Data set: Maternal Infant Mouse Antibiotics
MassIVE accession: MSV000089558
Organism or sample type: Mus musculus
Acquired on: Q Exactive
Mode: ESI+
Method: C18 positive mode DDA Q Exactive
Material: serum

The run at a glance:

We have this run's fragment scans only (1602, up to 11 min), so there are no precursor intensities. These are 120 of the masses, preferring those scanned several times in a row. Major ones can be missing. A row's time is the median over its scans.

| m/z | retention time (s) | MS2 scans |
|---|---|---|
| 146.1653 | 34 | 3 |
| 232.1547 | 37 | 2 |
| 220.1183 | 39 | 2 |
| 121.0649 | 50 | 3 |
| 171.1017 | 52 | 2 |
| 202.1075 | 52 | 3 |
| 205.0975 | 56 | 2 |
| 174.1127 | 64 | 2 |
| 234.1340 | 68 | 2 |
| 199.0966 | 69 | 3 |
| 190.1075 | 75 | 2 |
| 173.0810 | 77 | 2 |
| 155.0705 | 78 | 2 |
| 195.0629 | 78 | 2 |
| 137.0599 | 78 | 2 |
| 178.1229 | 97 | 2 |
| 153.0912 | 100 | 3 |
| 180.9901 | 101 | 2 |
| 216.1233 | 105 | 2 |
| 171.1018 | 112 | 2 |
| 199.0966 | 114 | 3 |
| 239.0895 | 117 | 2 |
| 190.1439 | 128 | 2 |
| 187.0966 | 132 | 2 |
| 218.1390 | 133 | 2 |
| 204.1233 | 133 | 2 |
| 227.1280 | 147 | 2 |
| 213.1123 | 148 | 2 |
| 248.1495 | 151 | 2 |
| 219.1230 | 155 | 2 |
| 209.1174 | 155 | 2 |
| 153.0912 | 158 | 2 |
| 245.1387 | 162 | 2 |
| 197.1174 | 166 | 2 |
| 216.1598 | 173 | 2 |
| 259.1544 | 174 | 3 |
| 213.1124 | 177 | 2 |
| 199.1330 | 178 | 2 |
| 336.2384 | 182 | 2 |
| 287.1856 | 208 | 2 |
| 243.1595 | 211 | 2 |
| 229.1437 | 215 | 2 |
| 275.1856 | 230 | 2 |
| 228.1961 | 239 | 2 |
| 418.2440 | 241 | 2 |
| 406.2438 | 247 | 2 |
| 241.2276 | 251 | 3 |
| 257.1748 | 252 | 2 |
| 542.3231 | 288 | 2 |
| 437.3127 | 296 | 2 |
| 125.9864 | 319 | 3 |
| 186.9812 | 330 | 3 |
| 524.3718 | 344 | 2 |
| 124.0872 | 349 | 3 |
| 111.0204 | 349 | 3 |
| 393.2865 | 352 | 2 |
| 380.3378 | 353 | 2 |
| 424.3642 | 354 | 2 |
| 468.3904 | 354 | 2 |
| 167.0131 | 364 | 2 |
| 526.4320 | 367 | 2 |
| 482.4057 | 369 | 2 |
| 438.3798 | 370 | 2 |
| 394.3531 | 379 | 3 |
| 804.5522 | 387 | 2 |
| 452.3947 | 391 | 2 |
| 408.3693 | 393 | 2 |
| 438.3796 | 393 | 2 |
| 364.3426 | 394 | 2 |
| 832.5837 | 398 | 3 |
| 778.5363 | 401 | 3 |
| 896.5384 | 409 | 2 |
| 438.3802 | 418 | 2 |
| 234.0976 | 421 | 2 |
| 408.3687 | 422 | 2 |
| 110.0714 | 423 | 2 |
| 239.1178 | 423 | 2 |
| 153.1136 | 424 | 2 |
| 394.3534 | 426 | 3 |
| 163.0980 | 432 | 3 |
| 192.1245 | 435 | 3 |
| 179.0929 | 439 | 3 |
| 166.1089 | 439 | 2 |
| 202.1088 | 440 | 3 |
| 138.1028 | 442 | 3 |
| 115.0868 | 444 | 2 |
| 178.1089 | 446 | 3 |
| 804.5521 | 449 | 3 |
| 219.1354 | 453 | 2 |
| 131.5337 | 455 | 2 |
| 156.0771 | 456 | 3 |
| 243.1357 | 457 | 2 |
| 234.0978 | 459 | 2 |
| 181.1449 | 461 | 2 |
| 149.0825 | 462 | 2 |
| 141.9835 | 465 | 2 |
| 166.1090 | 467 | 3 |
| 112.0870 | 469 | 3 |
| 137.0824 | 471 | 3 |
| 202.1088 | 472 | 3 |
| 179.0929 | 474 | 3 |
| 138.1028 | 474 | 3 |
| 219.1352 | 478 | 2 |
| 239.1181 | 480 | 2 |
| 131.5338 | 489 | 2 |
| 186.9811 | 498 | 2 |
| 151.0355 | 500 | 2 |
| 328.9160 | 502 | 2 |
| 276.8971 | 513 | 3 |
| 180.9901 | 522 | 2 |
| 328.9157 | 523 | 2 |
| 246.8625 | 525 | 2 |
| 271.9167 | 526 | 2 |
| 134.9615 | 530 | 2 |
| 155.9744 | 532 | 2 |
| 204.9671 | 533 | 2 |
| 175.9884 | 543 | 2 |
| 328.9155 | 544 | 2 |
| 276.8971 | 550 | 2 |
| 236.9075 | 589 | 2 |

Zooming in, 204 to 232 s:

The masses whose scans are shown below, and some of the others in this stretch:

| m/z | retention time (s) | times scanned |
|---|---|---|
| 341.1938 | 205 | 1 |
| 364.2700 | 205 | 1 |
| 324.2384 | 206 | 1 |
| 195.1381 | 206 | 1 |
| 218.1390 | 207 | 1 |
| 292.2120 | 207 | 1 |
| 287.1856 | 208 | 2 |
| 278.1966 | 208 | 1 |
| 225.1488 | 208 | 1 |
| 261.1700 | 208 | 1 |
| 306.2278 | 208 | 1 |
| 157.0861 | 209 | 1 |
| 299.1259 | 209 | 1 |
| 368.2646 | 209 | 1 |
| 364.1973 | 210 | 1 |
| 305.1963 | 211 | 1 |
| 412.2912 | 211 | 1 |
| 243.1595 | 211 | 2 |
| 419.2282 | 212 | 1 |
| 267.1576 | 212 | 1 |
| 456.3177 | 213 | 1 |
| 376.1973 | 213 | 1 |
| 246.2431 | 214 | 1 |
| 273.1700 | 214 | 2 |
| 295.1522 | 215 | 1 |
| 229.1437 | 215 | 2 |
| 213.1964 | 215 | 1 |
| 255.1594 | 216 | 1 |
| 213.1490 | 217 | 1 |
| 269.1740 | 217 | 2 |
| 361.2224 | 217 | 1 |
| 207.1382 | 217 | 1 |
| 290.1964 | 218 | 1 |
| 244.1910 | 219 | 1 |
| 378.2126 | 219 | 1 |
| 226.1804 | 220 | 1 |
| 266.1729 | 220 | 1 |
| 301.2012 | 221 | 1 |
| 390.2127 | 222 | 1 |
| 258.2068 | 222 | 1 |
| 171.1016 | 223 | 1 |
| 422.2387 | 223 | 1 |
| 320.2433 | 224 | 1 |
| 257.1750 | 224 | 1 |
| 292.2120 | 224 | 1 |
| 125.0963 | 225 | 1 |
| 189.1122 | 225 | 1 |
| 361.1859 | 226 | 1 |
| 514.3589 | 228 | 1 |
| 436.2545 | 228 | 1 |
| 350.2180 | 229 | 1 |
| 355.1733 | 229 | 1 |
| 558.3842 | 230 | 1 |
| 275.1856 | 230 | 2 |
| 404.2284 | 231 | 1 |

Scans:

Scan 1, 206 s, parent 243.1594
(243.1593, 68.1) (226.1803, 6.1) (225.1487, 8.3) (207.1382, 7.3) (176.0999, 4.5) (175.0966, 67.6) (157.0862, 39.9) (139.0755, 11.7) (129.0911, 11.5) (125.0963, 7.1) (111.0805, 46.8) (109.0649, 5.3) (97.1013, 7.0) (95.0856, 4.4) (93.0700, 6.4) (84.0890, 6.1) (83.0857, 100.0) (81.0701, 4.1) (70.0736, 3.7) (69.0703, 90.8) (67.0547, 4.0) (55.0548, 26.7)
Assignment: Ion formula C13H23O4+; adduct and structure open. Confidence 0.99.
Peak formulas, by exact mass:
  m/z 55.0548 C4H7+
  m/z 69.0703 C5H9+
  m/z 81.0701 C6H9+
  m/z 83.0857 C6H11+
  m/z 93.0700 C7H9+
  m/z 95.0856 C7H11+
  m/z 97.1013 C7H13+
  m/z 109.0649 C7H9O+
  m/z 111.0805 C7H11O+
  m/z 125.0963 C8H13O+
  m/z 129.0911 C7H13O2+
  m/z 139.0755 C8H11O2+
  m/z 157.0862 C8H13O3+
  m/z 175.0966 C8H15O4+
  m/z 207.1382 C13H19O2+
  m/z 225.1487 C13H21O3+
  m/z 243.1593 precursor

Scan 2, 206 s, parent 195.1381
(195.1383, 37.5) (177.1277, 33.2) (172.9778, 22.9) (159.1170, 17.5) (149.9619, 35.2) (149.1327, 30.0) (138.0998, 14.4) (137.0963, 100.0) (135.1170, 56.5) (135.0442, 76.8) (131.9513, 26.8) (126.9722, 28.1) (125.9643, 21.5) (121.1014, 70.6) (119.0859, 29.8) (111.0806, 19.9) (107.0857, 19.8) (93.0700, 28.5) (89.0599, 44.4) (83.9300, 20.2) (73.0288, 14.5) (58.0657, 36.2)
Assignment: Ion formula C12H19O2+; adduct and structure open. Possibly formed in the source. Confidence 1.00.
Peak formulas, by exact mass:
  m/z 73.0288 C3H5O2+
  m/z 93.0700 C7H9+
  m/z 107.0857 C8H11+
  m/z 111.0806 C7H11O+
  m/z 119.0859 C9H11+
  m/z 121.1014 C9H13+
  m/z 135.1170 C10H15+
  m/z 137.0963 C9H13O+
  m/z 149.1327 C11H17+
  m/z 159.1170 C12H15+
  m/z 177.1277 C12H17O+
  m/z 195.1383 precursor

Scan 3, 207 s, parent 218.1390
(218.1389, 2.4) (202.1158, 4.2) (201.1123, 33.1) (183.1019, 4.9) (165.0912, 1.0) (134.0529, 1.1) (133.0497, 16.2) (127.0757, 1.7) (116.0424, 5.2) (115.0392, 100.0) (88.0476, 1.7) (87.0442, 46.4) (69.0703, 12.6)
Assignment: Ion formula C10H20NO4+; adduct and structure open. Confidence 1.00.
Peak formulas, by exact mass:
  m/z 69.0703 C5H9+
  m/z 87.0442 C4H7O2+
  m/z 115.0392 C5H7O3+
  m/z 133.0497 C5H9O4+
  m/z 183.1019 C10H15O3+
  m/z 201.1123 C10H17O4+
  m/z 218.1389 precursor

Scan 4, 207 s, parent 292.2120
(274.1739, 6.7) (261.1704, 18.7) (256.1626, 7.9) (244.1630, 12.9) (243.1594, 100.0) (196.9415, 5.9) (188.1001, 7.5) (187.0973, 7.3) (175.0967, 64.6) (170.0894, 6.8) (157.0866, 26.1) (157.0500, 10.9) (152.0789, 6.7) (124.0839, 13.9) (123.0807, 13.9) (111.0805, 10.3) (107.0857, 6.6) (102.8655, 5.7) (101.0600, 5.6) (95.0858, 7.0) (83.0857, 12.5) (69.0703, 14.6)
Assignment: C14H30NO5+; most likely C14H26O5 as [M+NH4]+. No structure assigned. Confidence 0.95.
Ranked candidates for C14H26O5 [M+NH4]+:
  21% 8-(6-hydroxyhexoxy)-8-oxooctanoic acid, O=C(O)CCCCCCC(=O)OCCCCCCO
  79% something else
Peak formulas, by exact mass:
  m/z 69.0703 C5H9+
  m/z 83.0857 C6H11+
  m/z 95.0858 C7H11+
  m/z 101.0600 C5H9O2+
  m/z 107.0857 C8H11+
  m/z 111.0805 C7H11O+
  m/z 123.0807 C8H11O+
  m/z 157.0500 C7H9O4+
  m/z 157.0866 C8H13O3+
  m/z 175.0967 C8H15O4+
  m/z 243.1594 C13H23O4+
  m/z 261.1704 C13H25O5+

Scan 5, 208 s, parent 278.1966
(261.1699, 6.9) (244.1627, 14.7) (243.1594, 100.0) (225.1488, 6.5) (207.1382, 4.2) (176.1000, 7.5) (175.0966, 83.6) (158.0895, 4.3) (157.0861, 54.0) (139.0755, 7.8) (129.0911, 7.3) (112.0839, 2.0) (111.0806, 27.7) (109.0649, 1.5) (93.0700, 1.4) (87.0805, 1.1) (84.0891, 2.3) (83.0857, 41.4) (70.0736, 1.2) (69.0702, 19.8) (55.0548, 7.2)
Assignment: C13H28NO5+; most likely C13H24O5 as [M+NH4]+. No structure assigned. Confidence 1.00. Likely class: Hydroxy acids and derivatives.
Ranked candidates for C13H24O5 [M+NH4]+:
  17% CC(C)(CO)COC(=O)CCCCCCC(=O)O (in silico)
  8% 8-(5-hydroxypentoxy)-8-oxooctanoic acid, O=C(O)CCCCCCC(=O)OCCCCCO
  75% something else
Peak formulas, by exact mass:
  m/z 55.0548 C4H7+
  m/z 69.0702 C5H9+
  m/z 83.0857 C6H11+
  m/z 111.0806 C7H11O+
  m/z 129.0911 C7H13O2+
  m/z 139.0755 C8H11O2+
  m/z 175.0966 C8H15O4+
  m/z 207.1382 C13H19O2+
  m/z 225.1488 C13H21O3+
  m/z 243.1594 C13H23O4+
  m/z 261.1699 C13H25O5+

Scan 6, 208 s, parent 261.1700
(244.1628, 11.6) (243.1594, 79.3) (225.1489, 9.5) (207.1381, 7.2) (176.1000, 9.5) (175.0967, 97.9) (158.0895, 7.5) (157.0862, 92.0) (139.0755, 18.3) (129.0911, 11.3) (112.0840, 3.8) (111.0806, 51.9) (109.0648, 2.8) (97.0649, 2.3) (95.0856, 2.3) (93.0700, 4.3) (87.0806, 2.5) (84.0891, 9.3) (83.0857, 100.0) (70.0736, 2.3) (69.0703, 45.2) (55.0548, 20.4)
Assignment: Appears at about the same time as scan 5, and the two masses fit one molecule, C13H24O5, as [M+NH4]+ there and [M+H]+ here. The ion is then C13H25O5+.
Peak formulas, by exact mass:
  m/z 55.0548 C4H7+
  m/z 69.0703 C5H9+
  m/z 83.0857 C6H11+
  m/z 93.0700 C7H9+
  m/z 111.0806 C7H11O+
  m/z 129.0911 C7H13O2+
  m/z 139.0755 C8H11O2+
  m/z 157.0862 C8H13O3+
  m/z 175.0967 C8H15O4+
  m/z 207.1381 C13H19O2+
  m/z 225.1489 C13H21O3+
  m/z 243.1594 C13H23O4+

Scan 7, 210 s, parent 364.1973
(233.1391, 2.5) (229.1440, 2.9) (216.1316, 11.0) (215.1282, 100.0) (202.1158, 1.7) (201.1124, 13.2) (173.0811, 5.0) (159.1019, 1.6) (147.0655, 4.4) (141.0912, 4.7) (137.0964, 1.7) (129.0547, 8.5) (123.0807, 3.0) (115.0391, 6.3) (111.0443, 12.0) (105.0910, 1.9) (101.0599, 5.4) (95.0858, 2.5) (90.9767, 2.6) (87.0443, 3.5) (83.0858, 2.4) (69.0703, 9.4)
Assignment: C16H30NO8+; most likely C16H26O8 as [M+NH4]+. No structure assigned. Confidence 0.99. Likely class: Carboxylic acids and derivatives.
Peak formulas, by exact mass:
  m/z 69.0703 C5H9+
  m/z 101.0599 C5H9O2+
  m/z 111.0443 C6H7O2+
  m/z 115.0391 C5H7O3+
  m/z 129.0547 C6H9O3+
  m/z 141.0912 C8H13O2+
  m/z 147.0655 C6H11O4+
  m/z 173.0811 C8H13O4+
  m/z 201.1124 C10H17O4+
  m/z 215.1282 C11H19O4+

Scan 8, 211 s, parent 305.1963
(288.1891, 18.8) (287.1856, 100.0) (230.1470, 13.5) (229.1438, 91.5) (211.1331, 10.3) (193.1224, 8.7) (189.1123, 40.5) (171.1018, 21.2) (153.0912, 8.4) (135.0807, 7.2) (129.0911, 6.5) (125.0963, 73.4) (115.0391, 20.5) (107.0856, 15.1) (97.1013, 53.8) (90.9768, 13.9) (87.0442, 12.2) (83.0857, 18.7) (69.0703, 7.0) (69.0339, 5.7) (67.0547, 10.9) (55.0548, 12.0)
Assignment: [M+H]+ of C15H28O6; best candidate, uncertain: bis(3-hydroxypropyl) nonanedioate, O=C(CCCCCCCC(=O)OCCCO)OCCCO. Confidence 0.56.
Ranked candidates for C15H28O6 [M+H]+:
  56% bis(3-hydroxypropyl) nonanedioate, O=C(CCCCCCCC(=O)OCCCO)OCCCO
  5% bis(2-hydroxypropyl) nonanedioate, CC(O)COC(=O)CCCCCCCC(=O)OCC(C)O
  39% something else
Peak formulas, by exact mass:
  m/z 55.0548 C4H7+
  m/z 67.0547 C5H7+
  m/z 69.0339 C4H5O+
  m/z 69.0703 C5H9+
  m/z 83.0857 C6H11+
  m/z 87.0442 C4H7O2+
  m/z 97.1013 C7H13+
  m/z 107.0856 C8H11+
  m/z 115.0391 C5H7O3+
  m/z 125.0963 C8H13O+
  m/z 129.0911 C7H13O2+
  m/z 135.0807 C9H11O+
  m/z 153.0912 C9H13O2+
  m/z 171.1018 C9H15O3+
  m/z 189.1123 C9H17O4+
  m/z 193.1224 C12H17O2+
  m/z 211.1331 C12H19O3+
  m/z 229.1438 C12H21O4+
  m/z 287.1856 C15H27O5+

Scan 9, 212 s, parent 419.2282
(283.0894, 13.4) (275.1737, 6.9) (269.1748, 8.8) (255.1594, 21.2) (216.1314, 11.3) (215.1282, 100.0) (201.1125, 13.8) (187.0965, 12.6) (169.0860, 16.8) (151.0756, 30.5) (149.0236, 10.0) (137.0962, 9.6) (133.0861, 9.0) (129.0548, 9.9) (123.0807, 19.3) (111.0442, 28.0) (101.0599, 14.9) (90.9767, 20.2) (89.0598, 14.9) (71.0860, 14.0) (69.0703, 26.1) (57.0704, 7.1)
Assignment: Tentative formulas, best first: C20H35O9+, score 0.74. If right, neutral C20H34O9, [M+H]+. If C20H35O9+: fragment formulas: 269.1748 C15H25O4+, 255.1594 C14H23O4+, 215.1282 C11H19O4+, 201.1125 C10H17O4+, 187.0965 C9H15O4+, 169.0860 C9H13O3+, 151.0756 C9H11O2+, 149.0236 C8H5O3+, 137.0962 C9H13O+, 133.0861 C6H13O3+, 129.0548 C6H9O3+, 123.0807 C8H11O+, 111.0442 C6H7O2+, 101.0599 C5H9O2+, 89.0598 C4H9O2+, 71.0860 C5H11+, 69.0703 C5H9+, 57.0704 C4H9+. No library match.

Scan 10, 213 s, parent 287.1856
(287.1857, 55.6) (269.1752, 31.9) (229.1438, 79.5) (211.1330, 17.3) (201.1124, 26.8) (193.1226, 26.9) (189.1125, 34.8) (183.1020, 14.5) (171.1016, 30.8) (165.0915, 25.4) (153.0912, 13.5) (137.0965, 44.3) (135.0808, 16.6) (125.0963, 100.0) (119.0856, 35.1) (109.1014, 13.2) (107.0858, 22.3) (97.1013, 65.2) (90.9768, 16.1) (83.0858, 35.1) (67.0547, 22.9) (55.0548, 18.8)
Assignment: Appears at about the same time as scan 8, and together they fit one molecule, C15H28O6, as [M+H]+ there and [M+H-H2O]+ here. The ion is then C15H27O5+.
Peak formulas, by exact mass:
  m/z 55.0548 C4H7+
  m/z 67.0547 C5H7+
  m/z 83.0858 C6H11+
  m/z 97.1013 C7H13+
  m/z 107.0858 C8H11+
  m/z 109.1014 C8H13+
  m/z 119.0856 C9H11+
  m/z 125.0963 C8H13O+
  m/z 135.0808 C9H11O+
  m/z 137.0965 C9H13O+
  m/z 153.0912 C9H13O2+
  m/z 171.1016 C9H15O3+
  m/z 183.1020 C10H15O3+
  m/z 189.1125 C9H17O4+
  m/z 193.1226 C12H17O2+
  m/z 201.1124 C10H17O4+
  m/z 211.1330 C12H19O3+
  m/z 229.1438 C12H21O4+
  m/z 269.1752 C15H25O4+
  m/z 287.1857 precursor

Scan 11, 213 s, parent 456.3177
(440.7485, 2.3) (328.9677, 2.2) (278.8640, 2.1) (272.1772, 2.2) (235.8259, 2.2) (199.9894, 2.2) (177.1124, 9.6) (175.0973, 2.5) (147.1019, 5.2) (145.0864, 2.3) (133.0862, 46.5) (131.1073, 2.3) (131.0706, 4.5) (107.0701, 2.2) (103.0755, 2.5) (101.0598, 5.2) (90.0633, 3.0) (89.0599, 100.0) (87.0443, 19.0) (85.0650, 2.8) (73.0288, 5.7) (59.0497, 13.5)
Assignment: C21H46NO9+; most likely C21H42O9 as [M+NH4]+. No structure assigned. Confidence 0.92.
Peak formulas, by exact mass:
  m/z 59.0497 C3H7O+
  m/z 73.0288 C3H5O2+
  m/z 87.0443 C4H7O2+
  m/z 89.0599 C4H9O2+
  m/z 101.0598 C5H9O2+
  m/z 131.0706 C6H11O3+
  m/z 133.0862 C6H13O3+
  m/z 147.1019 C7H15O3+
  m/z 177.1124 C8H17O4+

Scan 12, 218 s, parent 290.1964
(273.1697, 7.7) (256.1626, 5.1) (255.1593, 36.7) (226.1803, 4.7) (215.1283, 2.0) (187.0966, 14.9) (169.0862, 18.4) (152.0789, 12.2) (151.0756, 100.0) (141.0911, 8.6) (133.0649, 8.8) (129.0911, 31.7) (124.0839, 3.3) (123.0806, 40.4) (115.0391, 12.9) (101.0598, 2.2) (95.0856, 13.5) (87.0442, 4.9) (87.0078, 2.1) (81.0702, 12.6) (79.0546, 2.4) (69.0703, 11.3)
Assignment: Ion formula C14H28NO5+; adduct and structure open. Confidence 0.99.
Peak formulas, by exact mass:
  m/z 69.0703 C5H9+
  m/z 81.0702 C6H9+
  m/z 87.0442 C4H7O2+
  m/z 95.0856 C7H11+
  m/z 115.0391 C5H7O3+
  m/z 123.0806 C8H11O+
  m/z 129.0911 C7H13O2+
  m/z 133.0649 C9H9O+
  m/z 141.0911 C8H13O2+
  m/z 151.0756 C9H11O2+
  m/z 187.0966 C9H15O4+
  m/z 226.1803 C13H24NO2+
  m/z 255.1593 C14H23O4+
  m/z 273.1697 C14H25O5+

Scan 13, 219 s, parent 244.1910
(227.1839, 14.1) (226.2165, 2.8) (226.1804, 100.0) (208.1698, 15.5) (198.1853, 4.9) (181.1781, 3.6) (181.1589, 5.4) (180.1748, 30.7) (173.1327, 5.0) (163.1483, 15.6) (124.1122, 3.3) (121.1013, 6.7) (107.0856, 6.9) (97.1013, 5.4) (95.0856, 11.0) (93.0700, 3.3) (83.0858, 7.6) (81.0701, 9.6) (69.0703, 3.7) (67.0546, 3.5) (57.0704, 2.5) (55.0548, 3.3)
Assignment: C13H26NO3+; most likely C13H25NO3 as [M+H]+. No structure assigned. Confidence 0.98. Likely class: Fatty Acyls.
Ranked candidates for C13H25NO3 [M+H]+:
  21% 13-amino-13-oxotridecanoic acid, NC(=O)CCCCCCCCCCCC(=O)O (in silico)
  79% something else
Peak formulas, by exact mass:
  m/z 81.0701 C6H9+
  m/z 83.0858 C6H11+
  m/z 95.0856 C7H11+
  m/z 97.1013 C7H13+
  m/z 107.0856 C8H11+
  m/z 121.1013 C9H13+
  m/z 163.1483 C12H19+
  m/z 173.1327 C13H17+
  m/z 180.1748 C12H22N+
  m/z 181.1589 C12H21O+
  m/z 198.1853 C12H24NO+
  m/z 208.1698 C13H22NO+
  m/z 226.1804 C13H24NO2+

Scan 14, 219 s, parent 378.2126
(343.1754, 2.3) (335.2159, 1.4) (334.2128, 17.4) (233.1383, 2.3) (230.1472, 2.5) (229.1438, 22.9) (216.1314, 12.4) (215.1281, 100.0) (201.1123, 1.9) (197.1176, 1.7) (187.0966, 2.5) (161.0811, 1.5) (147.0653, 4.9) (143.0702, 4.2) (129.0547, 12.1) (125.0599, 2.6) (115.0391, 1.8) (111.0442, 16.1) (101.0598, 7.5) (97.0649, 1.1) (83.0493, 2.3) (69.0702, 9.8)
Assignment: C17H32NO8+; most likely C17H28O8 as [M+NH4]+. No structure assigned. Confidence 0.97. Likely class: Carboxylic acids and derivatives.
Peak formulas, by exact mass:
  m/z 69.0702 C5H9+
  m/z 101.0598 C5H9O2+
  m/z 111.0442 C6H7O2+
  m/z 129.0547 C6H9O3+
  m/z 143.0702 C7H11O3+
  m/z 147.0653 C6H11O4+
  m/z 215.1281 C11H19O4+
  m/z 229.1438 C12H21O4+

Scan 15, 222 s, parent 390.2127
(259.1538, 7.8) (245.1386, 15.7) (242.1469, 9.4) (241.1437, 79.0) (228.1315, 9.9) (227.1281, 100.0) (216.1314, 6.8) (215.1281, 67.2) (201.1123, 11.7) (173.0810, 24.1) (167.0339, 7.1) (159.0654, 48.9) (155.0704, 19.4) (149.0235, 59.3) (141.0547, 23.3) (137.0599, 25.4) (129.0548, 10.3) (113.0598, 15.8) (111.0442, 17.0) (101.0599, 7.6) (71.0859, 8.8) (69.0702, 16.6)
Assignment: C18H32NO8+; most likely C18H28O8 as [M+NH4]+. No structure assigned. Confidence 0.99.
Peak formulas, by exact mass:
  m/z 69.0702 C5H9+
  m/z 71.0859 C5H11+
  m/z 101.0599 C5H9O2+
  m/z 111.0442 C6H7O2+
  m/z 113.0598 C6H9O2+
  m/z 129.0548 C6H9O3+
  m/z 137.0599 C8H9O2+
  m/z 141.0547 C7H9O3+
  m/z 149.0235 C8H5O3+
  m/z 155.0704 C8H11O3+
  m/z 159.0654 C7H11O4+
  m/z 167.0339 C8H7O4+
  m/z 173.0810 C8H13O4+
  m/z 201.1123 C10H17O4+
  m/z 215.1281 C11H19O4+
  m/z 227.1281 C12H19O4+
  m/z 241.1437 C13H21O4+
  m/z 245.1386 C12H21O5+
  m/z 259.1538 C13H23O5+

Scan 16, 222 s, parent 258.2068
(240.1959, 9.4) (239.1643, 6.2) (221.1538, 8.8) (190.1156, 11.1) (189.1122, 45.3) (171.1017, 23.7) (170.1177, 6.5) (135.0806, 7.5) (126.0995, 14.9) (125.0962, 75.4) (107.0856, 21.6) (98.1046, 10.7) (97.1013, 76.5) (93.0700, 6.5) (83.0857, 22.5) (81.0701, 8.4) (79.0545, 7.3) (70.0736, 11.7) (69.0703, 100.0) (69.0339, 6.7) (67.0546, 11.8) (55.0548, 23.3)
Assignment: Ion formula C14H28NO3+; adduct and structure open. Confidence 1.00. Likely class: Fatty Acyls.
Peak formulas, by exact mass:
  m/z 55.0548 C4H7+
  m/z 67.0546 C5H7+
  m/z 69.0339 C4H5O+
  m/z 69.0703 C5H9+
  m/z 79.0545 C6H7+
  m/z 81.0701 C6H9+
  m/z 83.0857 C6H11+
  m/z 93.0700 C7H9+
  m/z 97.1013 C7H13+
  m/z 107.0856 C8H11+
  m/z 125.0962 C8H13O+
  m/z 135.0806 C9H11O+
  m/z 170.1177 C9H16NO2+
  m/z 171.1017 C9H15O3+
  m/z 240.1959 C14H26NO2+

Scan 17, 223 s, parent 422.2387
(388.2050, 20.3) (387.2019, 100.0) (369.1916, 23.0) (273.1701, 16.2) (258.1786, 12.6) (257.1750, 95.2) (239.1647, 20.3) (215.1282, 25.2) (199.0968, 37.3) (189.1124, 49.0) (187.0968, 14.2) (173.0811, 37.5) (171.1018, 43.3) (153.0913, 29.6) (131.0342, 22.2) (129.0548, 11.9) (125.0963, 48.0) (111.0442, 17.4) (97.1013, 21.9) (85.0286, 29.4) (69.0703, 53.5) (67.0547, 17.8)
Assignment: C19H36NO9+; most likely C19H32O9 as [M+NH4]+. No structure assigned. Confidence 0.96.
Peak formulas, by exact mass:
  m/z 67.0547 C5H7+
  m/z 69.0703 C5H9+
  m/z 85.0286 C4H5O2+
  m/z 97.1013 C7H13+
  m/z 111.0442 C6H7O2+
  m/z 125.0963 C8H13O+
  m/z 129.0548 C6H9O3+
  m/z 131.0342 C5H7O4+
  m/z 153.0913 C9H13O2+
  m/z 171.1018 C9H15O3+
  m/z 173.0811 C8H13O4+
  m/z 187.0968 C9H15O4+
  m/z 189.1124 C9H17O4+
  m/z 199.0968 C10H15O4+
  m/z 215.1282 C11H19O4+
  m/z 239.1647 C14H23O3+
  m/z 257.1750 C14H25O4+
  m/z 273.1701 C14H25O5+
  m/z 369.1916 C19H29O7+
  m/z 387.2019 C19H31O8+

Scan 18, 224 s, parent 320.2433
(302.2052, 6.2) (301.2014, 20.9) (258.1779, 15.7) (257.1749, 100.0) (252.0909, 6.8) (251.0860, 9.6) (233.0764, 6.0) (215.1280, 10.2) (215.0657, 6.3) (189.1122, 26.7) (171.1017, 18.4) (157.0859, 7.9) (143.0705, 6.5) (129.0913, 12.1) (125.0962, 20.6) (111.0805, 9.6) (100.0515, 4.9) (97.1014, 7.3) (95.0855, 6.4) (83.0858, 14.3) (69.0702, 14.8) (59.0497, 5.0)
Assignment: C16H34NO5+; most likely C16H30O5 as [M+NH4]+. No structure assigned. Confidence 0.91.
Ranked candidates for C16H30O5 [M+NH4]+:
  14% Gemcabene, CC(C)(CCCCOCCCCC(C)(C)C(=O)O)C(=O)O
  7% O=C(O)CCCCCCCC(=O)OCCCCCCCO (in silico)
  79% something else
Peak formulas, by exact mass:
  m/z 59.0497 C3H7O+
  m/z 69.0702 C5H9+
  m/z 83.0858 C6H11+
  m/z 95.0855 C7H11+
  m/z 97.1014 C7H13+
  m/z 111.0805 C7H11O+
  m/z 125.0962 C8H13O+
  m/z 129.0913 C7H13O2+
  m/z 143.0705 C7H11O3+
  m/z 157.0859 C8H13O3+
  m/z 171.1017 C9H15O3+
  m/z 189.1122 C9H17O4+
  m/z 257.1749 C14H25O4+

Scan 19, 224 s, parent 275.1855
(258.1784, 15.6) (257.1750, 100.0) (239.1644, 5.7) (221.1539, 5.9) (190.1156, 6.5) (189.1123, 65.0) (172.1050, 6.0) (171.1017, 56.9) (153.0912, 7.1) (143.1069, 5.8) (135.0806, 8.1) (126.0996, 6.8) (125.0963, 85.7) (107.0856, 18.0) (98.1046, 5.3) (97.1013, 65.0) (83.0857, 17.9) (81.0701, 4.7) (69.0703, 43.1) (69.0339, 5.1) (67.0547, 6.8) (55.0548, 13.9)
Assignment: C14H27O5+; most likely C14H26O5 as [M+H]+. No structure assigned. Confidence 0.99. Likely class: Hydroxy acids and derivatives.
Peak formulas, by exact mass:
  m/z 55.0548 C4H7+
  m/z 67.0547 C5H7+
  m/z 69.0339 C4H5O+
  m/z 69.0703 C5H9+
  m/z 81.0701 C6H9+
  m/z 83.0857 C6H11+
  m/z 97.1013 C7H13+
  m/z 107.0856 C8H11+
  m/z 125.0963 C8H13O+
  m/z 135.0806 C9H11O+
  m/z 143.1069 C8H15O2+
  m/z 171.1017 C9H15O3+
  m/z 189.1123 C9H17O4+
  m/z 221.1539 C14H21O2+
  m/z 239.1644 C14H23O3+
  m/z 257.1750 C14H25O4+

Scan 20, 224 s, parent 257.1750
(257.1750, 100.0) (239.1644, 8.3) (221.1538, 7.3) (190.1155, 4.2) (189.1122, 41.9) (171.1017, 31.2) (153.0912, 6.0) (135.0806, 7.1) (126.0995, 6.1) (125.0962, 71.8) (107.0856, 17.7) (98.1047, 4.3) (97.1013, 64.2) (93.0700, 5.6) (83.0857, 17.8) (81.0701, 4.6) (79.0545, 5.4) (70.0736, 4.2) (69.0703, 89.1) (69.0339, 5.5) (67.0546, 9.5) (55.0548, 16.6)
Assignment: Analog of Azelaic acid (O=C(O)CCCCCCCC(=O)O); mass difference +68.0626, +C5H8. 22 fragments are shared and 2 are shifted. So [M+H]+ of C14H24O4. The scaffold is a hypothesis.
Peak formulas, by exact mass:
  m/z 55.0548 C4H7+
  m/z 67.0546 C5H7+
  m/z 69.0339 C4H5O+
  m/z 69.0703 C5H9+
  m/z 79.0545 C6H7+
  m/z 81.0701 C6H9+
  m/z 83.0857 C6H11+
  m/z 93.0700 C7H9+
  m/z 97.1013 C7H13+
  m/z 107.0856 C8H11+
  m/z 125.0962 C8H13O+
  m/z 135.0806 C9H11O+
  m/z 153.0912 C9H13O2+
  m/z 171.1017 C9H15O3+
  m/z 189.1122 C9H17O4+
  m/z 221.1538 C14H21O2+
  m/z 239.1644 C14H23O3+
  m/z 257.1750 precursor

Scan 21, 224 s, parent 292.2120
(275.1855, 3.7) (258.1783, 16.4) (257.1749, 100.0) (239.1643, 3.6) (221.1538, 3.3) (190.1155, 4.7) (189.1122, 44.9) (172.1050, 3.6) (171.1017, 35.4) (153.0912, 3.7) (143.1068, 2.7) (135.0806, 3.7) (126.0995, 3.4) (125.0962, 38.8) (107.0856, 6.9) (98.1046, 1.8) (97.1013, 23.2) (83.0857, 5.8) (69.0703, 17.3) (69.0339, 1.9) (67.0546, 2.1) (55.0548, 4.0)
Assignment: [M+NH4]+ of C14H26O5; best candidate, uncertain: neopentyl glycol azelate, CC(C)(CO)COC(=O)CCCCCCCC(=O)O. Confidence 0.54. Likely class: Hydroxy acids and derivatives.
Ranked candidates for C14H26O5 [M+NH4]+:
  54% neopentyl glycol azelate, CC(C)(CO)COC(=O)CCCCCCCC(=O)O
  4% 9-(5-hydroxypentoxy)-9-oxononanoic acid, O=C(O)CCCCCCCC(=O)OCCCCCO
  42% something else
Peak formulas, by exact mass:
  m/z 69.0703 C5H9+
  m/z 83.0857 C6H11+
  m/z 97.1013 C7H13+
  m/z 107.0856 C8H11+
  m/z 125.0962 C8H13O+
  m/z 189.1122 C9H17O4+
  m/z 257.1749 C14H25O4+

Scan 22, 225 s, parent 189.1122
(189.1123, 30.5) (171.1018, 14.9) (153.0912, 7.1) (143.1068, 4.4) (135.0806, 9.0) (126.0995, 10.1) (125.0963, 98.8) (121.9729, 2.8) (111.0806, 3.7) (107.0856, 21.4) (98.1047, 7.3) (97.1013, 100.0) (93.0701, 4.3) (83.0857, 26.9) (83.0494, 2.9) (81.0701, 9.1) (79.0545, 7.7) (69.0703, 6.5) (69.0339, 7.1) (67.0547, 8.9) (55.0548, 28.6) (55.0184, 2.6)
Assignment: Ion formula C9H17O4+; adduct and structure open. Confidence 1.00. Likely class: Fatty Acyls.
Peak formulas, by exact mass:
  m/z 55.0548 C4H7+
  m/z 67.0547 C5H7+
  m/z 69.0339 C4H5O+
  m/z 69.0703 C5H9+
  m/z 79.0545 C6H7+
  m/z 81.0701 C6H9+
  m/z 83.0857 C6H11+
  m/z 93.0701 C7H9+
  m/z 97.1013 C7H13+
  m/z 107.0856 C8H11+
  m/z 125.0963 C8H13O+
  m/z 135.0806 C9H11O+
  m/z 143.1068 C8H15O2+
  m/z 153.0912 C9H13O2+
  m/z 171.1018 C9H15O3+
  m/z 189.1123 precursor

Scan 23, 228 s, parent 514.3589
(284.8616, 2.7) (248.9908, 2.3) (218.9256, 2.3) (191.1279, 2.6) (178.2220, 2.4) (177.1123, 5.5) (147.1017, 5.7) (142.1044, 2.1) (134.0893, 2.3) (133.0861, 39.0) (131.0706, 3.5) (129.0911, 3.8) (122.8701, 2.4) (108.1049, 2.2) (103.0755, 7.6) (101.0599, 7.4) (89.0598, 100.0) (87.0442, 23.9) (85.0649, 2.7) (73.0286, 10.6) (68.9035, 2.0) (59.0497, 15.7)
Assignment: C24H52NO10+; most likely C24H48O10 as [M+NH4]+. No structure assigned. Confidence 0.90.
Peak formulas, by exact mass:
  m/z 59.0497 C3H7O+
  m/z 73.0286 C3H5O2+
  m/z 87.0442 C4H7O2+
  m/z 89.0598 C4H9O2+
  m/z 101.0599 C5H9O2+
  m/z 103.0755 C5H11O2+
  m/z 133.0861 C6H13O3+
  m/z 147.1017 C7H15O3+
  m/z 177.1123 C8H17O4+

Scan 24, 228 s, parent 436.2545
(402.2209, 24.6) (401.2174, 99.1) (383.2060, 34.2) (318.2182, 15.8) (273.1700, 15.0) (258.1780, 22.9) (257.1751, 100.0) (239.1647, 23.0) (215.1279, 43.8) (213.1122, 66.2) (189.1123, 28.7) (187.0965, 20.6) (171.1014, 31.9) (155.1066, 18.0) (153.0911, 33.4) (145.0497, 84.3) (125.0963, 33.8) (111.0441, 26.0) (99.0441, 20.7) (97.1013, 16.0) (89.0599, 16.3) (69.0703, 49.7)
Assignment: C20H38NO9+; most likely C20H34O9 as [M+NH4]+. No structure assigned. Confidence 0.94.
Peak formulas, by exact mass:
  m/z 69.0703 C5H9+
  m/z 89.0599 C4H9O2+
  m/z 97.1013 C7H13+
  m/z 99.0441 C5H7O2+
  m/z 111.0441 C6H7O2+
  m/z 125.0963 C8H13O+
  m/z 145.0497 C6H9O4+
  m/z 153.0911 C9H13O2+
  m/z 155.1066 C9H15O2+
  m/z 171.1014 C9H15O3+
  m/z 187.0965 C9H15O4+
  m/z 189.1123 C9H17O4+
  m/z 213.1122 C11H17O4+
  m/z 215.1279 C11H19O4+
  m/z 239.1647 C14H23O3+
  m/z 257.1751 C14H25O4+
  m/z 273.1700 C14H25O5+
  m/z 383.2060 C20H31O7+
  m/z 401.2174 C20H33O8+

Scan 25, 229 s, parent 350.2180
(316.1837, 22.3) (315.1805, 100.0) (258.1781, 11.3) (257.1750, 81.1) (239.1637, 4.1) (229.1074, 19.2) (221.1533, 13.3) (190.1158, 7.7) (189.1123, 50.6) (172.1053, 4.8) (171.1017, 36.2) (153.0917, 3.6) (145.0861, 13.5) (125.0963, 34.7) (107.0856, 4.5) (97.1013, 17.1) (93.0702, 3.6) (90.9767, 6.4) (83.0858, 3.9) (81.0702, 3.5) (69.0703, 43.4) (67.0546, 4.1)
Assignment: C16H32NO7+; most likely C16H28O7 as [M+NH4]+. No structure assigned. Confidence 1.00.
Peak formulas, by exact mass:
  m/z 67.0546 C5H7+
  m/z 69.0703 C5H9+
  m/z 97.1013 C7H13+
  m/z 107.0856 C8H11+
  m/z 125.0963 C8H13O+
  m/z 145.0861 C7H13O3+
  m/z 171.1017 C9H15O3+
  m/z 189.1123 C9H17O4+
  m/z 221.1533 C14H21O2+
  m/z 239.1637 C14H23O3+
  m/z 257.1750 C14H25O4+
  m/z 315.1805 C16H27O6+

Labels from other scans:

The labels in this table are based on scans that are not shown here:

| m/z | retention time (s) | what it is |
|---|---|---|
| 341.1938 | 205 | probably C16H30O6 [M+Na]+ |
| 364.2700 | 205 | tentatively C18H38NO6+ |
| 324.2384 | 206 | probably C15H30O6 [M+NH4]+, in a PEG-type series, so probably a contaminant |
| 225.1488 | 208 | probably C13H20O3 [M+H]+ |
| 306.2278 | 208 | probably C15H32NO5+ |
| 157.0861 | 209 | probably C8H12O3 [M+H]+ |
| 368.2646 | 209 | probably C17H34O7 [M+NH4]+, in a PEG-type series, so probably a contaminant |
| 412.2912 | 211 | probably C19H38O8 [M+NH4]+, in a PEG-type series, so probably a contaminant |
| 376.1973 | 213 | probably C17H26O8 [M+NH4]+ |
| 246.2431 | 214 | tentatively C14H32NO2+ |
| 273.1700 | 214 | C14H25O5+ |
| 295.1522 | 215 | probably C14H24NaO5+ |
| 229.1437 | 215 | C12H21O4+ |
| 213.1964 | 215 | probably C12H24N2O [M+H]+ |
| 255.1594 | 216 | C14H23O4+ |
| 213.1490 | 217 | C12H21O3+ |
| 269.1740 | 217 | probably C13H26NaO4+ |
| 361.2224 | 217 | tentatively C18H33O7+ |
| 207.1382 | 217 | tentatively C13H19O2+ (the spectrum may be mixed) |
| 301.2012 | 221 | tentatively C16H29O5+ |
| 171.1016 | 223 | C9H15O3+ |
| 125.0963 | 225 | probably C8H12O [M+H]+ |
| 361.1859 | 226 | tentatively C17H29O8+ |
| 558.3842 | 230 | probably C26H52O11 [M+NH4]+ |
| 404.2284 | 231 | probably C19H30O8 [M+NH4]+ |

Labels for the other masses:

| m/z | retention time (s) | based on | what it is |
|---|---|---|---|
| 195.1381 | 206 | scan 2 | C12H19O2+ |
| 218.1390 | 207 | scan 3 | C10H20NO4+ |
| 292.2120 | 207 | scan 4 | probably C14H26O5 [M+NH4]+ |
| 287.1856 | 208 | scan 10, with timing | probably [M+H-H2O]+ of the molecule that gives 305.1963 (tentatively bis(3-hydroxypropyl) nonanedioate), usually a lab contaminant |
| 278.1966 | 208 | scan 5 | probably C13H24O5 [M+NH4]+ |
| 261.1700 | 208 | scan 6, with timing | probably [M+H]+ of the molecule that gives 278.1966 (C13H24O5) |
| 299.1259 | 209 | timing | probably [M+K]+ of the molecule that gives 278.1966 (C13H24O5) |
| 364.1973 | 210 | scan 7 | probably C16H26O8 [M+NH4]+ |
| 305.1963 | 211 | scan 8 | tentatively bis(3-hydroxypropyl) nonanedioate, C15H28O6 [M+H]+, usually a lab contaminant |
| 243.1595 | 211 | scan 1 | C13H23O4+ |
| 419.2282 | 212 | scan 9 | no label |
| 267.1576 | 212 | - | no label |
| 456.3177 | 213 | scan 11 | probably C21H42O9 [M+NH4]+, in a PEG-type series, so probably a contaminant |
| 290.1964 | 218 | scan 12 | C14H28NO5+ |
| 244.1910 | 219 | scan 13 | probably C13H25NO3 [M+H]+ |
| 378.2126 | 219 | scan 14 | probably C17H28O8 [M+NH4]+ |
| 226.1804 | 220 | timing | probably [M+H-H2O]+ of the molecule that gives 244.1910 (C13H25NO3) |
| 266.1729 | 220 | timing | probably [M+Na]+ of the molecule that gives 244.1910 (C13H25NO3) |
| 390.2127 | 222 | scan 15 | probably C18H28O8 [M+NH4]+ |
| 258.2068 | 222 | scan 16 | C14H28NO3+ |
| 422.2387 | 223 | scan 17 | probably C19H32O9 [M+NH4]+ |
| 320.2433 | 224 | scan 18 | probably C16H30O5 [M+NH4]+ |
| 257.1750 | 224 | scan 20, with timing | probably [M+H-H2O]+ of the molecule that gives 292.2120 (tentatively neopentyl glycol azelate), usually a lab contaminant |
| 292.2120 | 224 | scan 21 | tentatively neopentyl glycol azelate, C14H26O5 [M+NH4]+, usually a lab contaminant |
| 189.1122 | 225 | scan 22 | C9H17O4+ |
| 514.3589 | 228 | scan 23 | probably C24H48O10 [M+NH4]+ |
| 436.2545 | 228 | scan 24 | probably C20H34O9 [M+NH4]+ |
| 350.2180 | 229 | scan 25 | probably C16H28O7 [M+NH4]+ |
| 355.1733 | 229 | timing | probably [M+Na]+ of the molecule that gives 350.2180 (C16H28O7) |
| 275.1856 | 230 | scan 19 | probably C14H26O5 [M+H]+ |

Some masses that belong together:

- At 208 s, 3 masses probably come from one molecule, C13H24O5: 278.1966 [M+NH4]+, 261.1700 [M+H]+ and 299.1259 [M+K]+.
- At 211 s, 2 masses probably come from one molecule, tentatively bis(3-hydroxypropyl) nonanedioate (C15H28O6), usually a lab contaminant: 305.1963 [M+H]+ and 287.1856 [M+H-H2O]+.
- At 219 s, 3 masses probably come from one molecule, C13H25NO3: 244.1910 [M+H]+, 266.1729 [M+Na]+ and 226.1804 [M+H-H2O]+.
- At 224 s, 2 masses probably come from one molecule, tentatively neopentyl glycol azelate (C14H26O5), usually a lab contaminant: 292.2120 [M+NH4]+ and 257.1750 [M+H-H2O]+.
- At 229 s, 2 masses probably come from one molecule, C16H28O7: 350.2180 [M+NH4]+ and 355.1733 [M+Na]+.